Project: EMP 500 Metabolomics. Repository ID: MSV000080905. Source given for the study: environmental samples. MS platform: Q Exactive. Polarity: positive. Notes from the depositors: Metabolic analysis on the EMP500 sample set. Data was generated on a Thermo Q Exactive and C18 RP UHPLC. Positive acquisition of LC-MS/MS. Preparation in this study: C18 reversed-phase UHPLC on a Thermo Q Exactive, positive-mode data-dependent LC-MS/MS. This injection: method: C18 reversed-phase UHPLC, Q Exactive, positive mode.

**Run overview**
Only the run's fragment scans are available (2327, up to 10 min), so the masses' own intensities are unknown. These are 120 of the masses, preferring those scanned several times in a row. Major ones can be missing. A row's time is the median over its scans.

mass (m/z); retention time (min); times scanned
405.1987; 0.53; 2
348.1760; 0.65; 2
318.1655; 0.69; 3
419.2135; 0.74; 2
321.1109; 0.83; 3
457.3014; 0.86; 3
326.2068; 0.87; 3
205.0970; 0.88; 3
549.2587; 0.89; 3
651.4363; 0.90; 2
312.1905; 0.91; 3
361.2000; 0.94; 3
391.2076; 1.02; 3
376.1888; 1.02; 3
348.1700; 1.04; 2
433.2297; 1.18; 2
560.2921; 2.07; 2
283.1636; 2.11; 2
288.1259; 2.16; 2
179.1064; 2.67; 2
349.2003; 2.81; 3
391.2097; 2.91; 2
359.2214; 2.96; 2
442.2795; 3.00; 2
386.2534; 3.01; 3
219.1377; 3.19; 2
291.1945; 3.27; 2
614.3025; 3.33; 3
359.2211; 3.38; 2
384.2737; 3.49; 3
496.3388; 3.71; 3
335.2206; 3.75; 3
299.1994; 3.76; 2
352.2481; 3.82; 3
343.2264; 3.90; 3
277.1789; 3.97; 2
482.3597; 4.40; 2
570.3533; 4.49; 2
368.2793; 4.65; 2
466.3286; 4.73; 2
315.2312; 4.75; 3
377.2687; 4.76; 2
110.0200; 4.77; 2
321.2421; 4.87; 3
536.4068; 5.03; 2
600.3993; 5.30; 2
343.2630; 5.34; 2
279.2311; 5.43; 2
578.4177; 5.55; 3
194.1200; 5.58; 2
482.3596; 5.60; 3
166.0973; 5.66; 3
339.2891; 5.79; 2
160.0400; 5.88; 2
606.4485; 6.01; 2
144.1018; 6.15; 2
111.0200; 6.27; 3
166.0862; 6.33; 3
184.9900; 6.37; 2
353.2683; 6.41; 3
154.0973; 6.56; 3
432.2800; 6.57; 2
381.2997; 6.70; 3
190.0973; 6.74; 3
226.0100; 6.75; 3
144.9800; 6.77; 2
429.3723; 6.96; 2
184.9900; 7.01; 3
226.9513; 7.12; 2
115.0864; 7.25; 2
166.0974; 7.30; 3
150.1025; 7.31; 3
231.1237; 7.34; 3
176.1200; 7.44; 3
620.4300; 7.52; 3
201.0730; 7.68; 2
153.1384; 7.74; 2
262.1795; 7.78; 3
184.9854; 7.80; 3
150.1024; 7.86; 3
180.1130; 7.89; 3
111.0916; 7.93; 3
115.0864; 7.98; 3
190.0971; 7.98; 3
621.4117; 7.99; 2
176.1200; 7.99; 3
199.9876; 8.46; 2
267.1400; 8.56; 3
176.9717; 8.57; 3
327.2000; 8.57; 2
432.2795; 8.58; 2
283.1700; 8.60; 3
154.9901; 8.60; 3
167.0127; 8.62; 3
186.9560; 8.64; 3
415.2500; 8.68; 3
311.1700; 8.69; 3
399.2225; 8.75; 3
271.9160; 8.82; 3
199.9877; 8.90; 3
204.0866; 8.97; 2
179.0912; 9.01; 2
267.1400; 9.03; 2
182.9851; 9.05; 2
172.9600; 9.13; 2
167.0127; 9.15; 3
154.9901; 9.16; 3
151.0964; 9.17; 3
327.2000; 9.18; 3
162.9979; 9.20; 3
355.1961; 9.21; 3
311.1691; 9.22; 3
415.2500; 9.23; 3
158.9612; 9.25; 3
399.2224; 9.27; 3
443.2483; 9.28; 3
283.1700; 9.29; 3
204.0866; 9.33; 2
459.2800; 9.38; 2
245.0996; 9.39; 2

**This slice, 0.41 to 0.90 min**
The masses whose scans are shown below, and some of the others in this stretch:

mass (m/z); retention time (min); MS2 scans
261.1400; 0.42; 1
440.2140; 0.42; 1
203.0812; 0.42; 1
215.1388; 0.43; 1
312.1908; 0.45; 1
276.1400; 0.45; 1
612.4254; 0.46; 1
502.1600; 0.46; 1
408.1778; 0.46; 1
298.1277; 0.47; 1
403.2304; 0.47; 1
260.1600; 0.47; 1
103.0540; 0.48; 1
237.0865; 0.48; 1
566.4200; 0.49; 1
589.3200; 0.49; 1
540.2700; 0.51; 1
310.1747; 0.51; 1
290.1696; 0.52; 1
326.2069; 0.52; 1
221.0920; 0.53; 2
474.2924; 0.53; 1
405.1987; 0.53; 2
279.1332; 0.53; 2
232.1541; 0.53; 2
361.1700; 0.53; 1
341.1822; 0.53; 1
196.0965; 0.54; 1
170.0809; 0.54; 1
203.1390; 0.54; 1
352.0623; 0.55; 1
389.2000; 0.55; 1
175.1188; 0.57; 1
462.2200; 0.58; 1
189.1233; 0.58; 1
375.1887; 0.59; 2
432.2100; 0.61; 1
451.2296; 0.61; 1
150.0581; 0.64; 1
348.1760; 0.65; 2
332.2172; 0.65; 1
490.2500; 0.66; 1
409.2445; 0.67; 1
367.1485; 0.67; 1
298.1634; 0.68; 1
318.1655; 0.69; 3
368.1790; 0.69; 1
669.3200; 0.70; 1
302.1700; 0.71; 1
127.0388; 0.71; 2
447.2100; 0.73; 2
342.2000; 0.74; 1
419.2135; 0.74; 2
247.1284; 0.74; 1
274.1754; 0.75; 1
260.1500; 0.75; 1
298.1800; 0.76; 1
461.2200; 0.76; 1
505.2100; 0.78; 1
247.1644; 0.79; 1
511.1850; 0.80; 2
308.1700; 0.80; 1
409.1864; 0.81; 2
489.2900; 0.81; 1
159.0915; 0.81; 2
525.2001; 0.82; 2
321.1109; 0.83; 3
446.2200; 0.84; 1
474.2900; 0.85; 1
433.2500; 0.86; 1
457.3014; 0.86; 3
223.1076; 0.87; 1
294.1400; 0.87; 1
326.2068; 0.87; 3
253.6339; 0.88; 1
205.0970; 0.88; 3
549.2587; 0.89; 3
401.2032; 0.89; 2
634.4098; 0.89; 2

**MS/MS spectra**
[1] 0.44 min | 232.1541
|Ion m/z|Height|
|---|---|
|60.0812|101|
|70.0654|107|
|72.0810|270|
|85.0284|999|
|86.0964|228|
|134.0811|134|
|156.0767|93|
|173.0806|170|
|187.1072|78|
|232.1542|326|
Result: Lipid: CAR 4:0 (C11H21NO4, [M+H]+).
Fragment ions: 60.0812: C3H10N+ | 70.0654: C4H8N+ | 72.0810: C4H10N+ | 85.0284: C4H5O2+ | 86.0964: C5H12N+ | 134.0811: C5H12NO3+ (C6H10O lost) | 173.0806: C8H13O4+ (C3H9N lost) | 232.1542: C11H22NO4+ (precursor)

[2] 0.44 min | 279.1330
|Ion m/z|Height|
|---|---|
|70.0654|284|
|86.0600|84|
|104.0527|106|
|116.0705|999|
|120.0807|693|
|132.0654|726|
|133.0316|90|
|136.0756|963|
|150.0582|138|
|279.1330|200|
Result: Composition C14H19N2O4+; not identified further. Class: Carboxylic acids and derivatives.
Fragment ions: 70.0654: C4H8N+ | 86.0600: C4H8NO+ | 116.0705: C5H10NO2+ | 120.0807: C8H10N+ | 132.0654: C5H10NO3+ | 136.0756: C8H10NO+ | 279.1330: C14H19N2O4+ (precursor)

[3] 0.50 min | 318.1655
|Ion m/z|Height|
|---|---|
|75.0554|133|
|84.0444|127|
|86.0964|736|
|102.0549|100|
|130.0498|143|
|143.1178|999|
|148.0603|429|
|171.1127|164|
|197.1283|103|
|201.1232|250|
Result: Likely formula C13H23N3O6 ([M+H]+, ion C13H24N3O6+).
Fragment ions: 75.0554: C2H7N2O+ | 84.0444: C4H6NO+ | 86.0964: C5H12N+ | 102.0549: C4H8NO2+ | 130.0498: C5H8NO3+ | 143.1178: C7H15N2O+ | 148.0603: C5H10NO4+ | 171.1127: C8H15N2O2+ | 197.1283: C10H17N2O2+ | 201.1232: C9H17N2O3+

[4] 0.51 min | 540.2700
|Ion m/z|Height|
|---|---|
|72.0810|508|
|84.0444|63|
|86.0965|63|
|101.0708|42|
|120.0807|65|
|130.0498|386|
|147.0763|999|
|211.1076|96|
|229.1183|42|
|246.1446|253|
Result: Fragments with one fitting formula: 147.0763 C5H11N2O3+, 130.0498 C5H8NO3+, 120.0807 C8H10N+, 86.0965 C5H12N+, 84.0444 C4H6NO+, 72.0810 C4H10N+. Tentative formulas, best first: C29H38N3O7+ 0.13.

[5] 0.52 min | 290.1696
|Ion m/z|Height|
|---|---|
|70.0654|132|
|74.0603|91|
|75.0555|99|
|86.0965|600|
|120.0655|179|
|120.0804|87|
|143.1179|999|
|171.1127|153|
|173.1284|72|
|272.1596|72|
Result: Likely formula C12H23N3O5 ([M+H]+, ion C12H24N3O5+).
Fragment ions: 70.0654: C4H8N+ | 74.0603: C3H8NO+ | 75.0555: C2H7N2O+ | 86.0965: C5H12N+ | 120.0655: C4H10NO3+ | 120.0804: C8H10N+ | 143.1179: C7H15N2O+ | 171.1127: C8H15N2O2+ | 173.1284: C8H17N2O2+ | 272.1596: C12H22N3O4+ (H2O lost)
Candidates for C12H23N3O5 [M+H]+, with the chance of each: 0.08 Leu-Ser-Ala, CC(C)CC(N)C(=O)NC(CO)C(=O)NC(C)C(=O)O | 0.07 Ser-Leu-Ala, CC(C)CC(NC(=O)C(N)CO)C(=O)NC(C)C(=O)O | 0.06 Gly-Leu-Thr, CC(C)CC(NC(=O)CN)C(=O)NC(C(=O)O)C(C)O | 0.79 none of these

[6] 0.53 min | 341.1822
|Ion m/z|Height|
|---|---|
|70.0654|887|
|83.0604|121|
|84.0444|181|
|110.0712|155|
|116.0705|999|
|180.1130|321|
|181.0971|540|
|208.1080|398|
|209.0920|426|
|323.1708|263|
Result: [M+H]+ of C15H24N4O5; probably Gln-Pro-Pro, NC(=O)CCC(N)C(=O)N1CCCC1C(=O)N1CCCC1C(=O)O or a near isomer. Class: Polypeptides.
Fragment ions: 70.0654: C4H8N+ | 83.0604: C4H7N2+ | 84.0444: C4H6NO+ | 110.0712: C5H8N3+ | 116.0705: C5H10NO2+ | 180.1130: C9H14N3O+ | 181.0971: C9H13N2O2+ | 208.1080: C10H14N3O2+ | 209.0920: C10H13N2O3+ | 323.1708: C15H23N4O4+ (H2O lost)

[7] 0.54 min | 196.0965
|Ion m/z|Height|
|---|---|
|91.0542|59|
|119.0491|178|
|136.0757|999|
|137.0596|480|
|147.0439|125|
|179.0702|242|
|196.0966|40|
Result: Tyrosine methyl ester, C10H13NO3, [M+H]+, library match (level 2). SMILES COC(=O)C(N)Cc1ccc(O)cc1. Compound class: Organic acids and derivatives > Carboxylic acids and derivatives.
Fragment ions: 91.0542: C7H7+ benzyl/tropylium | 119.0491: C8H7O+ (C2H7NO2 lost) | 136.0757: C8H10NO+ tyrosine immonium | 137.0596: C8H9O2+ (C2H5NO lost) | 147.0439: C9H7O2+ | 179.0702: C10H11O3+ (NH3 lost) | 196.0966: C10H14NO3+ (precursor)

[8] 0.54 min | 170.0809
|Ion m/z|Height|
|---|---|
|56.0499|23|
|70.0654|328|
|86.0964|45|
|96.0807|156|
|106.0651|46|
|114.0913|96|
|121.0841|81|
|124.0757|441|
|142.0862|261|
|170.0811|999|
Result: Composition C8H12NO3+; not identified further.
Fragment ions: 56.0499: C3H6N+ | 70.0654: C4H8N+ | 86.0964: C5H12N+ (C3O3 lost) | 96.0807: C6H10N+ (C2H2O3 lost) | 106.0651: C7H8N+ (CH2O2 + H2O lost) | 114.0913: C6H12NO+ (C2O2 lost) | 124.0757: C7H10NO+ (CH2O2 lost) | 142.0862: C7H12NO2+ (CO lost) | 170.0811: C8H12NO3+ (precursor)
Candidates for C8H11NO3 [M+H]+, with the chance of each: 0.13 CC1OC(=O)C2CCCN2C1=O | 0.87 none of these

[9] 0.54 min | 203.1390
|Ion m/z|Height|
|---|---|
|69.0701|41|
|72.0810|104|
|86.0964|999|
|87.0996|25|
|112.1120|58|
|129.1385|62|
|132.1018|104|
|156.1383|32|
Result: Likely formula C9H18N2O3 ([M+H]+, ion C9H19N2O3+). Class: Carboxylic acids and derivatives.
Fragment ions: 69.0701: C5H9+ | 72.0810: C4H10N+ | 86.0964: C5H12N+ | 112.1120: C7H14N+ (C2H5NO3 lost) | 129.1385: C7H17N2+ (C2H2O3 lost) | 132.1018: C6H14NO2+ (C3H5NO lost)
Candidates for C9H18N2O3 [M+H]+, with the chance of each: 0.13 Ala-Ile, CCC(C)C(NC(=O)C(C)N)C(=O)O | 0.04 Ala-Leu, CC(C)CC(NC(=O)C(C)N)C(=O)O | 0.83 none of these

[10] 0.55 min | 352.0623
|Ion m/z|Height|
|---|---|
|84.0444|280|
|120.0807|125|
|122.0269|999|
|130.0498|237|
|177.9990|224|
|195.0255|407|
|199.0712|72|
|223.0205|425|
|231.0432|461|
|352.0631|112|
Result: Composition C11H18N3O6S2+; not identified further. Class: Carboxylic acids and derivatives.
Fragment ions: 84.0444: C4H6NO+ | 120.0807: C8H10N+ | 122.0269: C3H8NO2S+ | 130.0498: C5H8NO3+ | 177.9990: C5H8NO2S2+ | 195.0255: C5H11N2O2S2+ | 199.0712: C8H11N2O4+ | 223.0205: C6H11N2O3S2+ | 231.0432: C8H11N2O4S+ | 352.0631: C11H18N3O6S2+ (precursor)
Candidates, with the chance of each: 0.19 NC(CCC(=O)NC(CSSCC(N)C(=O)O)C(=O)O)C(=O)O as [M+H-H2O]+ | 0.08 NC(CCC(=O)NC1CSSCC(C(=O)O)NC1=O)C(=O)O as [M+H]+ | 0.73 none of these

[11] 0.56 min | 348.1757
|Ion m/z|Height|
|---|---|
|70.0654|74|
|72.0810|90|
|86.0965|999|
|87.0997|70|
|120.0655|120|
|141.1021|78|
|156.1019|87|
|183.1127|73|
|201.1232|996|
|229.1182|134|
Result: Likely formula C14H25N3O7 ([M+H]+, ion C14H26N3O7+). Class: Polypeptides.
Fragment ions: 70.0654: C4H8N+ | 72.0810: C4H10N+ | 86.0965: C5H12N+ | 120.0655: C4H10NO3+ | 141.1021: C7H13N2O+ | 156.1019: C8H14NO2+ | 183.1127: C9H15N2O2+ | 201.1232: C9H17N2O3+ | 229.1182: C10H17N2O4+
Candidates for C14H25N3O7 [M+H]+, with the chance of each: 0.13 Asp-Leu-Thr, CC(C)CC(NC(=O)C(N)CC(=O)O)C(=O)NC(C(=O)O)C(C)O | 0.07 Asp-Ile-Thr, CCC(C)C(NC(=O)C(N)CC(=O)O)C(=O)NC(C(=O)O)C(C)O | 0.80 none of these

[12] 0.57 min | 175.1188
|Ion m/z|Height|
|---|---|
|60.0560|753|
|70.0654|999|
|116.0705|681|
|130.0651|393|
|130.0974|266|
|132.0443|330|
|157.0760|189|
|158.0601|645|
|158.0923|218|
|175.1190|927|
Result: [M+H]+ of C6H14N4O2. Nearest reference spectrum Arginine, N=C(N)NCCCC(N)C(=O)O; the fit is partial, so an isomer is as likely. Belongs to Carboxylic acids and derivatives.
Fragment ions: 70.0654: C4H8N+ | 116.0705: C5H10NO2+ (CH5N3 lost) | 130.0974: C5H12N3O+ (CH3NO lost) | 158.0923: C6H12N3O2+ (NH3 lost) | 175.1190: C6H15N4O2+ (precursor)

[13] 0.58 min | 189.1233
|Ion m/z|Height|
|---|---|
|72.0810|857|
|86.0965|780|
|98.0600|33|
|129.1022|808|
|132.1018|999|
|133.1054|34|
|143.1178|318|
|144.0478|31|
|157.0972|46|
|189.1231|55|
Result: Likely formula C8H16N2O3 ([M+H]+, ion C8H17N2O3+). Class: Carboxylic acids and derivatives.
Fragment ions: 72.0810: C4H10N+ | 86.0965: C5H12N+ | 129.1022: C6H13N2O+ (C2H4O2 lost) | 132.1018: C6H14NO2+ (C2H3NO lost) | 143.1178: C7H15N2O+ (CH2O2 lost) | 157.0972: C7H13N2O2+ (CH4O lost) | 189.1231: C8H17N2O3+ (precursor)
Candidates for C8H16N2O3 [M+H]+, with the chance of each: 0.14 Gly-Ile, CCC(C)C(NC(=O)CN)C(=O)O | 0.07 Gly-Leu, CC(C)CC(NC(=O)CN)C(=O)O | 0.79 none of these

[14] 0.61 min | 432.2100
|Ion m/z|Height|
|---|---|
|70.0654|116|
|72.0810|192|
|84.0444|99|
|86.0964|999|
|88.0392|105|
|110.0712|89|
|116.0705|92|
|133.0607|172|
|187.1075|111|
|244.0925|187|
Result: Best ion formula, uncertain: C17H30N5O8+.
Fragment ions: 70.0654: C4H8N+ | 72.0810: C4H10N+ | 84.0444: C4H6NO+ | 86.0964: C5H12N+ | 88.0392: C3H6NO2+ | 110.0712: C5H8N3+ | 116.0705: C5H10NO2+ | 133.0607: C4H9N2O3+ | 187.1075: C8H15N2O3+ | 244.0925: C9H14N3O5+

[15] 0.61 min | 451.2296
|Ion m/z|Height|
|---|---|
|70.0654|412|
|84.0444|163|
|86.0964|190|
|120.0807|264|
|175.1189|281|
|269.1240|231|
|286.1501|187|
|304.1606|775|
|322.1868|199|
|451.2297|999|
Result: [M+H]+ of C20H30N6O6; a weak lead is Glu-Arg-Phe, NC(N)=NCCCC(NC(=O)C(N)CCC(=O)O)C(=O)NC(Cc1ccccc1)C(=O)O or something close to it. Class: Polypeptides.
Fragment ions: 70.0654: C4H8N+ | 84.0444: C4H6NO+ | 86.0964: C5H12N+ | 120.0807: C8H10N+ | 175.1189: C6H15N4O2+ | 269.1240: C11H17N4O4+ | 286.1501: C11H20N5O4+ | 304.1606: C11H22N5O5+ | 322.1868: C15H24N5O3+ | 451.2297: C20H31N6O6+ (precursor)

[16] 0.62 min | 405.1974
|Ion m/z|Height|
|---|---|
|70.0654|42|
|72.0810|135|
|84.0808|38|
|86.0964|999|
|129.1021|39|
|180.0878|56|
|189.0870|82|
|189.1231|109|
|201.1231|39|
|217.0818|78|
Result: Likely formula C16H28N4O8 ([M+H]+, ion C16H29N4O8+). Class: Polypeptides.
Fragment ions: 70.0654: C4H8N+ | 72.0810: C4H10N+ | 86.0964: C5H12N+ | 189.0870: C7H13N2O4+ | 189.1231: C8H17N2O3+ | 217.0818: C8H13N2O5+

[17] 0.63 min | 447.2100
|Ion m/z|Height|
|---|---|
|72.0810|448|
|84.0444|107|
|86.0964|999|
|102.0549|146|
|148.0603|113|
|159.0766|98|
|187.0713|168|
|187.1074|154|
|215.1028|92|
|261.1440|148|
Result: Likely formula C18H30N4O9 ([M+H]+, ion C18H31N4O9+). Class: Polypeptides.
Fragment ions: 72.0810: C4H10N+ | 84.0444: C4H6NO+ | 86.0964: C5H12N+ | 102.0549: C4H8NO2+ | 148.0603: C5H10NO4+ | 159.0766: C6H11N2O3+ | 187.0713: C7H11N2O4+ | 187.1074: C8H15N2O3+ | 215.1028: C9H15N2O4+ | 261.1440: C11H21N2O5+

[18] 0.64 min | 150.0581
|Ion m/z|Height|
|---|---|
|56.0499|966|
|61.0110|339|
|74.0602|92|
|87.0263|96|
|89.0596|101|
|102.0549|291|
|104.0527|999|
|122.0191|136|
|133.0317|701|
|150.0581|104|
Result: [M+H]+ of Methionine (C5H11NO2S); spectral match. CSCCC(N)C(=O)O. Belongs to Organic acids and derivatives > Carboxylic acids and derivatives.
Fragment ions: 56.0499: C3H6N+ (C2H6O2S lost) | 61.0110: C2H5S+ (C3H7NO2 lost) | 74.0602: C3H8NO+ (C2H4OS lost) | 87.0263: C4H7S+ (CH5NO2 lost) | 102.0549: C4H8NO2+ (CH4S lost) | 104.0527: C4H10NS+ (CH2O2 lost) | 133.0317: C5H9O2S+ (NH3 lost) | 150.0581: C5H12NO2S+ (precursor)

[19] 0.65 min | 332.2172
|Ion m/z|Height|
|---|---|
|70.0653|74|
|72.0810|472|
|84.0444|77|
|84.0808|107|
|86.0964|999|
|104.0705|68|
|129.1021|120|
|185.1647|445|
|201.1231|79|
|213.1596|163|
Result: Likely formula C15H29N3O5 ([M+H]+, ion C15H30N3O5+).
Fragment ions: 70.0653: C4H8N+ | 72.0810: C4H10N+ | 84.0444: C4H6NO+ | 84.0808: C5H10N+ | 86.0964: C5H12N+ | 104.0705: C4H10NO2+ | 129.1021: C6H13N2O+ | 185.1647: C10H21N2O+ | 201.1231: C9H17N2O3+ | 213.1596: C11H21N2O2+
Candidates for C15H29N3O5 [M+H]+, with the chance of each: 0.09 Leu-Val-Thr, CC(C)CC(N)C(=O)NC(C(=O)NC(C(=O)O)C(C)O)C(C)C | 0.03 Ile-Val-Thr, CCC(C)C(N)C(=O)NC(C(=O)NC(C(=O)O)C(C)O)C(C)C | 0.88 none of these

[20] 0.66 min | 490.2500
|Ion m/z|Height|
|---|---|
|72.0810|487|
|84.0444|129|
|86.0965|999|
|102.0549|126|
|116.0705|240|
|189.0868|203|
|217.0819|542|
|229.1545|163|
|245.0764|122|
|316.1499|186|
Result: Best ion formula, uncertain: C20H36N5O9+.
Fragment ions: 72.0810: C4H10N+ | 84.0444: C4H6NO+ | 86.0965: C5H12N+ | 102.0549: C4H8NO2+ | 116.0705: C5H10NO2+ | 189.0868: C7H13N2O4+ | 217.0819: C8H13N2O5+ | 229.1545: C11H21N2O3+ | 245.0764: C9H13N2O6+ | 316.1499: C13H22N3O6+

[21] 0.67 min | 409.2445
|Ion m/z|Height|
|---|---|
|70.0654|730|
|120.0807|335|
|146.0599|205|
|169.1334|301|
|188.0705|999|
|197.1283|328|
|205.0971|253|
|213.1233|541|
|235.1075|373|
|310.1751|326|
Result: Fragments with one fitting formula: 120.0807 C8H10N+, 70.0654 C4H8N+. Often a marker: 120.0807 (phenylalanine immonium), 70.0654 (proline immonium); isomers are possible. Tentative formulas, best first: C20H33N4O5+ 0.12.

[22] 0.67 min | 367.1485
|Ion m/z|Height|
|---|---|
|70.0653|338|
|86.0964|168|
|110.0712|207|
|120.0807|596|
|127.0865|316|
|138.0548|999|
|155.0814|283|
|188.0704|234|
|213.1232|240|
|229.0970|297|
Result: [M+H]+ of C17H22N2O7; a weak lead is 1-beta-D-Glucopyranosyl-L-tryptophan, NC(Cc1cn(C2OC(CO)C(O)C(O)C2O)c2ccccc12)C(=O)O or something close to it.
Fragment ions: 70.0653: C4H8N+ | 86.0964: C5H12N+ | 120.0807: C8H10N+ | 127.0865: C6H11N2O+ | 138.0548: C7H8NO2+ | 155.0814: C7H11N2O2+ | 188.0704: C11H10NO2+ | 213.1232: C10H17N2O3+ | 229.0970: C13H13N2O2+
Candidates for C17H22N2O7 [M+H]+, with the chance of each: 0.31 1-beta-D-Glucopyranosyl-L-tryptophan, NC(Cc1cn(C2OC(CO)C(O)C(O)C2O)c2ccccc12)C(=O)O | 0.05 Tryptophan 2-C-mannoside, NC(Cc1c(C2OC(CO)C(O)C(O)C2O)[nH]c2ccccc12)C(=O)O | 0.64 none of these

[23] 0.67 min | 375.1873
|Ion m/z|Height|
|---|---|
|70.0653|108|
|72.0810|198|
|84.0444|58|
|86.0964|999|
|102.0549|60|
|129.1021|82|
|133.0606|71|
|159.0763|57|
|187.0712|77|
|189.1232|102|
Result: [M+H]+ of C15H26N4O7; a weak lead is Asn-Glu-Ile, CCC(C)C(NC(=O)C(CCC(=O)O)NC(=O)C(N)CC(N)=O)C(=O)O or something close to it.
Fragment ions: 70.0653: C4H8N+ | 72.0810: C4H10N+ | 84.0444: C4H6NO+ | 86.0964: C5H12N+ | 102.0549: C4H8NO2+ | 129.1021: C6H13N2O+ | 133.0606: C4H9N2O3+ | 159.0763: C6H11N2O3+ | 187.0712: C7H11N2O4+ | 189.1232: C8H17N2O3+

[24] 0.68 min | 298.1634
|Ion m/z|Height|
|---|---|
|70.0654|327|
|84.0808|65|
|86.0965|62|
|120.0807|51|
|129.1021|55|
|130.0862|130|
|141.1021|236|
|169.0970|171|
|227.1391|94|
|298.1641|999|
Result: Fragments with one fitting formula: 130.0862 C6H12NO2+, 120.0807 C8H10N+, 86.0965 C5H12N+, 84.0808 C5H10N+, 70.0654 C4H8N+. Often a marker: 120.0807 (phenylalanine immonium), 86.0965 (leucine or isoleucine immonium), 84.0808 (lysine or pipecolate immonium); isomers are possible.

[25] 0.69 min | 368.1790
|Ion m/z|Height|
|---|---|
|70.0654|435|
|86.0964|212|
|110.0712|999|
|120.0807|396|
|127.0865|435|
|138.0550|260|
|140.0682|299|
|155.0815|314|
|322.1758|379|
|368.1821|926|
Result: Fragments with one fitting formula: 155.0815 C7H11N2O2+, 138.0550 C7H8NO2+, 120.0807 C8H10N+, 110.0712 C5H8N3+, 86.0964 C5H12N+, 70.0654 C4H8N+. Often a marker: 120.0807 (phenylalanine immonium), 110.0712 (histidine immonium), 86.0964 (leucine or isoleucine immonium); isomers are possible. Tentative formulas, best first: C17H26N3O6+ 0.12.

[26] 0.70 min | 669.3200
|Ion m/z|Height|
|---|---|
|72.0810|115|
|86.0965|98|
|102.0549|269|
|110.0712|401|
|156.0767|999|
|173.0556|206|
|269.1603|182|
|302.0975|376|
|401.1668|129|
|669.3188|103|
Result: Likely formula C28H44N8O11 ([M+H]+, ion C28H45N8O11+). Class: Polypeptides.
Fragment ions: 72.0810: C4H10N+ | 86.0965: C5H12N+ | 102.0549: C4H8NO2+ | 110.0712: C5H8N3+ | 156.0767: C6H10N3O2+ | 173.0556: C6H9N2O4+ | 669.3188: C28H45N8O11+ (precursor)

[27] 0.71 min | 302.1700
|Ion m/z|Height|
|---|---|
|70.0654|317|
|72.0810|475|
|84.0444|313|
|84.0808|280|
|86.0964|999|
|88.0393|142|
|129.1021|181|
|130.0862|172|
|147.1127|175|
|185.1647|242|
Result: Likely formula C13H23N3O5 ([M+H]+, ion C13H24N3O5+).
Fragment ions: 70.0654: C4H8N+ | 72.0810: C4H10N+ | 84.0444: C4H6NO+ | 84.0808: C5H10N+ | 86.0964: C5H12N+ | 88.0393: C3H6NO2+ | 129.1021: C6H13N2O+ | 130.0862: C6H12NO2+ | 147.1127: C6H15N2O2+ | 185.1647: C10H21N2O+

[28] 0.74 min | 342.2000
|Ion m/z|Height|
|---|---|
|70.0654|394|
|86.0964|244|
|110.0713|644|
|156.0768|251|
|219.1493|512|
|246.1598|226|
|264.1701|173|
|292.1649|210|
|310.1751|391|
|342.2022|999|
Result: Best ion formula, uncertain: C16H28N3O5+.
Fragment ions: 70.0654: C4H8N+ | 86.0964: C5H12N+ | 110.0713: C5H8N3+ | 156.0768: C6H10N3O2+ | 219.1493: C13H19N2O+ | 246.1598: C14H20N3O+ | 264.1701: C14H22N3O2+ (C2H6O3 lost) | 292.1649: C15H22N3O3+ | 310.1751: C15H24N3O4+ (CH4O lost) | 342.2022: C16H28N3O5+ (precursor)

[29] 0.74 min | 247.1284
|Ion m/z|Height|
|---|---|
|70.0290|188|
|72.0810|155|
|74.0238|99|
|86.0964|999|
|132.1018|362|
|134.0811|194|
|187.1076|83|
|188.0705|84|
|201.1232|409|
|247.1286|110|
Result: Composition C10H19N2O5+; not identified further.
Fragment ions: 70.0290: C3H4NO+ | 72.0810: C4H10N+ | 74.0238: C2H4NO2+ | 86.0964: C5H12N+ | 132.1018: C6H14NO2+ | 134.0811: C5H12NO3+ | 187.1076: C8H15N2O3+ (C2H4O2 lost) | 201.1232: C9H17N2O3+ (CH2O2 lost) | 247.1286: C10H19N2O5+ (precursor)

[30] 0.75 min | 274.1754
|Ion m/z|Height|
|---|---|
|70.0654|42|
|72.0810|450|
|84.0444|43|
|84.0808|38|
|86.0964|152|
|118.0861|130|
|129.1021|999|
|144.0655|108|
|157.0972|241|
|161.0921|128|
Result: Likely formula C12H23N3O4 ([M+H]+, ion C12H24N3O4+).
Fragment ions: 70.0654: C4H8N+ | 72.0810: C4H10N+ | 84.0444: C4H6NO+ | 86.0964: C5H12N+ | 118.0861: C5H12NO2+ | 129.1021: C6H13N2O+ | 144.0655: C6H10NO3+ | 157.0972: C7H13N2O2+ | 161.0921: C6H13N2O3+
Candidates for C12H23N3O4 [M+H]+, with the chance of each: 0.45 Gly-Val-Val, CC(C)C(NC(=O)C(NC(=O)CN)C(C)C)C(=O)O | 0.05 Val-Gly-Val, CC(C)C(N)C(=O)NCC(=O)NC(C(=O)O)C(C)C | 0.50 none of these

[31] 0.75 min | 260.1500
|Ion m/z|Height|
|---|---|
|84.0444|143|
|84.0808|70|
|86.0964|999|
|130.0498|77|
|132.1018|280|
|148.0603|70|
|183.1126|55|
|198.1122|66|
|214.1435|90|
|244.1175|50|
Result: Likely formula C12H21NO5 ([M+H]+, ion C12H22NO5+). Class: Carboxylic acids and derivatives.
Fragment ions: 84.0444: C4H6NO+ | 84.0808: C5H10N+ | 86.0964: C5H12N+ | 130.0498: C5H8NO3+ | 132.1018: C6H14NO2+ | 148.0603: C5H10NO4+ | 198.1122: C10H16NO3+ (C2H6O2 lost) | 214.1435: C11H20NO3+ (CH2O2 lost) | 244.1175: C11H18NO5+ (CH4 lost)

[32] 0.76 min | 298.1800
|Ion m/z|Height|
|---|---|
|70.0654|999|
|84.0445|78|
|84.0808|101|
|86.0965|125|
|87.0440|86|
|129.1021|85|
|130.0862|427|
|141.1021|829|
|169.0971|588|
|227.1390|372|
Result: Fragments with one fitting formula: 87.0440 C4H7O2+, 86.0965 C5H12N+, 84.0808 C5H10N+, 84.0445 C4H6NO+, 70.0654 C4H8N+. Often a marker: 70.0654 (proline immonium); isomers are possible.

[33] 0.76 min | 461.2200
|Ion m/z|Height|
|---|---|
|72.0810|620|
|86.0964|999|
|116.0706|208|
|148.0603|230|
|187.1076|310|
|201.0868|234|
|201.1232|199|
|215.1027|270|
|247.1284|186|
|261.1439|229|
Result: Likely formula C19H32N4O9 ([M+H]+, ion C19H33N4O9+).
Fragment ions: 72.0810: C4H10N+ | 86.0964: C5H12N+ | 116.0706: C5H10NO2+ | 148.0603: C5H10NO4+ | 187.1076: C8H15N2O3+ | 201.0868: C8H13N2O4+ | 201.1232: C9H17N2O3+ | 215.1027: C9H15N2O4+ | 247.1284: C10H19N2O5+ | 261.1439: C11H21N2O5+

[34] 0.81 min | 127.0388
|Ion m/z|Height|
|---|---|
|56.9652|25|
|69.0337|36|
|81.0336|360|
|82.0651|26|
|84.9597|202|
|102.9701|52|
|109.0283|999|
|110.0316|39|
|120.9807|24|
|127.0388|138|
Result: Composition C6H7O3+; not identified further.
Fragment ions: 81.0336: C5H5O+ (CH2O2 lost) | 109.0283: C6H5O2+ (H2O lost) | 127.0388: C6H7O3+ (precursor)

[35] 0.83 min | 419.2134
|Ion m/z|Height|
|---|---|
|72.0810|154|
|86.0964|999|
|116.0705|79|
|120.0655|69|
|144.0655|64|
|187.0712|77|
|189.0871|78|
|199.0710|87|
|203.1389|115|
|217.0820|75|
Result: Best ion formula, uncertain: C17H31N4O8+.
Fragment ions: 72.0810: C4H10N+ | 86.0964: C5H12N+ | 116.0705: C5H10NO2+ | 120.0655: C4H10NO3+ | 144.0655: C6H10NO3+ | 187.0712: C7H11N2O4+ | 189.0871: C7H13N2O4+ | 199.0710: C8H11N2O4+ | 203.1389: C9H19N2O3+ | 217.0820: C8H13N2O5+

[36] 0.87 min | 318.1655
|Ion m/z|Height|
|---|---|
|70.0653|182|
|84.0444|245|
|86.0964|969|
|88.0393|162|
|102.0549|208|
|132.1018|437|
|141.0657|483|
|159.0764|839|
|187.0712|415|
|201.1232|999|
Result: Likely formula C13H23N3O6 ([M+H]+, ion C13H24N3O6+).
Fragment ions: 70.0653: C4H8N+ | 84.0444: C4H6NO+ | 86.0964: C5H12N+ | 88.0393: C3H6NO2+ | 102.0549: C4H8NO2+ | 132.1018: C6H14NO2+ | 141.0657: C6H9N2O2+ | 159.0764: C6H11N2O3+ | 187.0712: C7H11N2O4+ | 201.1232: C9H17N2O3+
Candidates for C13H23N3O6 [M+H]+, with the chance of each: 0.09 Glu-Gly-Ile, CCC(C)C(NC(=O)CNC(=O)C(N)CCC(=O)O)C(=O)O | 0.04 Glu-Gly-Leu, CC(C)CC(NC(=O)CNC(=O)C(N)CCC(=O)O)C(=O)O | 0.04 Gly-Glu-Ile, CCC(C)C(NC(=O)C(CCC(=O)O)NC(=O)CN)C(=O)O | 0.03 Gly-Glu-Leu, CC(C)CC(NC(=O)C(CCC(=O)O)NC(=O)CN)C(=O)O | 0.80 none of these

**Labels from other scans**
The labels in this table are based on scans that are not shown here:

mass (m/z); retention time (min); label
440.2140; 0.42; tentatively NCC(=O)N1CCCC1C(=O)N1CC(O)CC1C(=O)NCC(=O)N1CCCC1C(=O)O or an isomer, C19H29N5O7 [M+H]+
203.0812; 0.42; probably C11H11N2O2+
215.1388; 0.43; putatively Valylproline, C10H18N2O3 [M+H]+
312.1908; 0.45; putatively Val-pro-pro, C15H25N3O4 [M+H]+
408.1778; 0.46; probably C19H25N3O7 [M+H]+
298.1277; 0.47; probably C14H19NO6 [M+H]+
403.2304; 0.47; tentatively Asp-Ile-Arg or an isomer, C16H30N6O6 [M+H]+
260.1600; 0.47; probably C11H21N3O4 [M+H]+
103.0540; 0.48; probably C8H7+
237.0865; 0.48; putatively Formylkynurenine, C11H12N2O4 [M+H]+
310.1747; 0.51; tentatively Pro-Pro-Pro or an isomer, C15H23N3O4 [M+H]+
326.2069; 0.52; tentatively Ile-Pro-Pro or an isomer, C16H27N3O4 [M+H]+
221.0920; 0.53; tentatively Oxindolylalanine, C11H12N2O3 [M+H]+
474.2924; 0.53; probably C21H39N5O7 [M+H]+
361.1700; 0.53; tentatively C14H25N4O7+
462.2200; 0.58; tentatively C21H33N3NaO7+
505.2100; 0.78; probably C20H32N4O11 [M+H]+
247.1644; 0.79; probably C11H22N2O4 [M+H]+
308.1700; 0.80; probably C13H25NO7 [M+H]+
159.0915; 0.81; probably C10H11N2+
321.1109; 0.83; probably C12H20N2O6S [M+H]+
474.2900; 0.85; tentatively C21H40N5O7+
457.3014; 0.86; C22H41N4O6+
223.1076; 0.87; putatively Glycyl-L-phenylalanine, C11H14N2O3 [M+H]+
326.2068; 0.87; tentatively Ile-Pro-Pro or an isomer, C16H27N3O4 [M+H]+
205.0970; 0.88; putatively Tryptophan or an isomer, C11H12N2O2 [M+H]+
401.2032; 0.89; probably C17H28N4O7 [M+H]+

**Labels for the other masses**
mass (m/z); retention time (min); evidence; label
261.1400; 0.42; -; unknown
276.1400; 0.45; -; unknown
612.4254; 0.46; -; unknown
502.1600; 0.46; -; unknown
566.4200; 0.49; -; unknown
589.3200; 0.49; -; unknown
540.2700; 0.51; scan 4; unknown
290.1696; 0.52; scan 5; probably C12H23N3O5 [M+H]+
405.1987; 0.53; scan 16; probably C16H28N4O8 [M+H]+
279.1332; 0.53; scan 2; C14H19N2O4+
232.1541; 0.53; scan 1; CAR 4:0, C11H21NO4 [M+H]+
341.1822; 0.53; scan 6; likely Gln-Pro-Pro or an isomer, C15H24N4O5 [M+H]+
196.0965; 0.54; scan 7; putatively Tyrosine methyl ester, C10H13NO3 [M+H]+
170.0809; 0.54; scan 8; C8H12NO3+
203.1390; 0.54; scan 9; probably C9H18N2O3 [M+H]+
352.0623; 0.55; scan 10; C11H18N3O6S2+
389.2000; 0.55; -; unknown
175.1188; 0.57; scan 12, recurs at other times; tentatively Arginine or an isomer, C6H14N4O2 [M+H]+ (perhaps background, or a peak's tail)
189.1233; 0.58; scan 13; probably C8H16N2O3 [M+H]+
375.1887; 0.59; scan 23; tentatively Asn-Glu-Ile or an isomer, C15H26N4O7 [M+H]+
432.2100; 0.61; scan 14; tentatively C17H30N5O8+
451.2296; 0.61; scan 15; tentatively Glu-Arg-Phe or an isomer, C20H30N6O6 [M+H]+
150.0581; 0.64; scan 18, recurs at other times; putatively Methionine, C5H11NO2S [M+H]+ (perhaps background, or a peak's tail)
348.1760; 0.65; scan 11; probably C14H25N3O7 [M+H]+
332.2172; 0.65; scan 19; probably C15H29N3O5 [M+H]+
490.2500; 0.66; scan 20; tentatively C20H36N5O9+
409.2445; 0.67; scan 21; unknown
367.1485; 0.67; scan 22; tentatively 1-beta-D-Glucopyranosyl-L-tryptophan or an isomer, C17H22N2O7 [M+H]+
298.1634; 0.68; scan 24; unknown
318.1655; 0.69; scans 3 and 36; probably C13H23N3O6 [M+H]+
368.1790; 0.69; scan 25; unknown
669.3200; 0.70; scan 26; probably C28H44N8O11 [M+H]+
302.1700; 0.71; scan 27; probably C13H23N3O5 [M+H]+
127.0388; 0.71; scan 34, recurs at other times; C6H7O3+ (perhaps background, or a peak's tail)
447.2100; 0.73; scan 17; probably C18H30N4O9 [M+H]+
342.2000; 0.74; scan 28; tentatively C16H28N3O5+
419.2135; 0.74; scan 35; tentatively C17H31N4O8+
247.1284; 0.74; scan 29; C10H19N2O5+
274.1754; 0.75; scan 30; probably C12H23N3O4 [M+H]+
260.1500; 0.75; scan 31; probably C12H21NO5 [M+H]+
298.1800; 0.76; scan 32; unknown
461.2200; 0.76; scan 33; probably C19H32N4O9 [M+H]+
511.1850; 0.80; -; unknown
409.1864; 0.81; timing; probably [2M+H]+ of the molecule that gives 205.0970 (putatively Tryptophan or an isomer)
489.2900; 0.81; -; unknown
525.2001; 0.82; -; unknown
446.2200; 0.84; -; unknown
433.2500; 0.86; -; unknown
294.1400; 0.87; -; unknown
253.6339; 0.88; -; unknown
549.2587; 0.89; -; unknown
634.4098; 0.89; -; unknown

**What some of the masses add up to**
- At 0.88 min, 2 masses probably come from one molecule, putatively Tryptophan or an isomer (C11H12N2O2): 205.0970 [M+H]+ and 409.1864 [2M+H]+.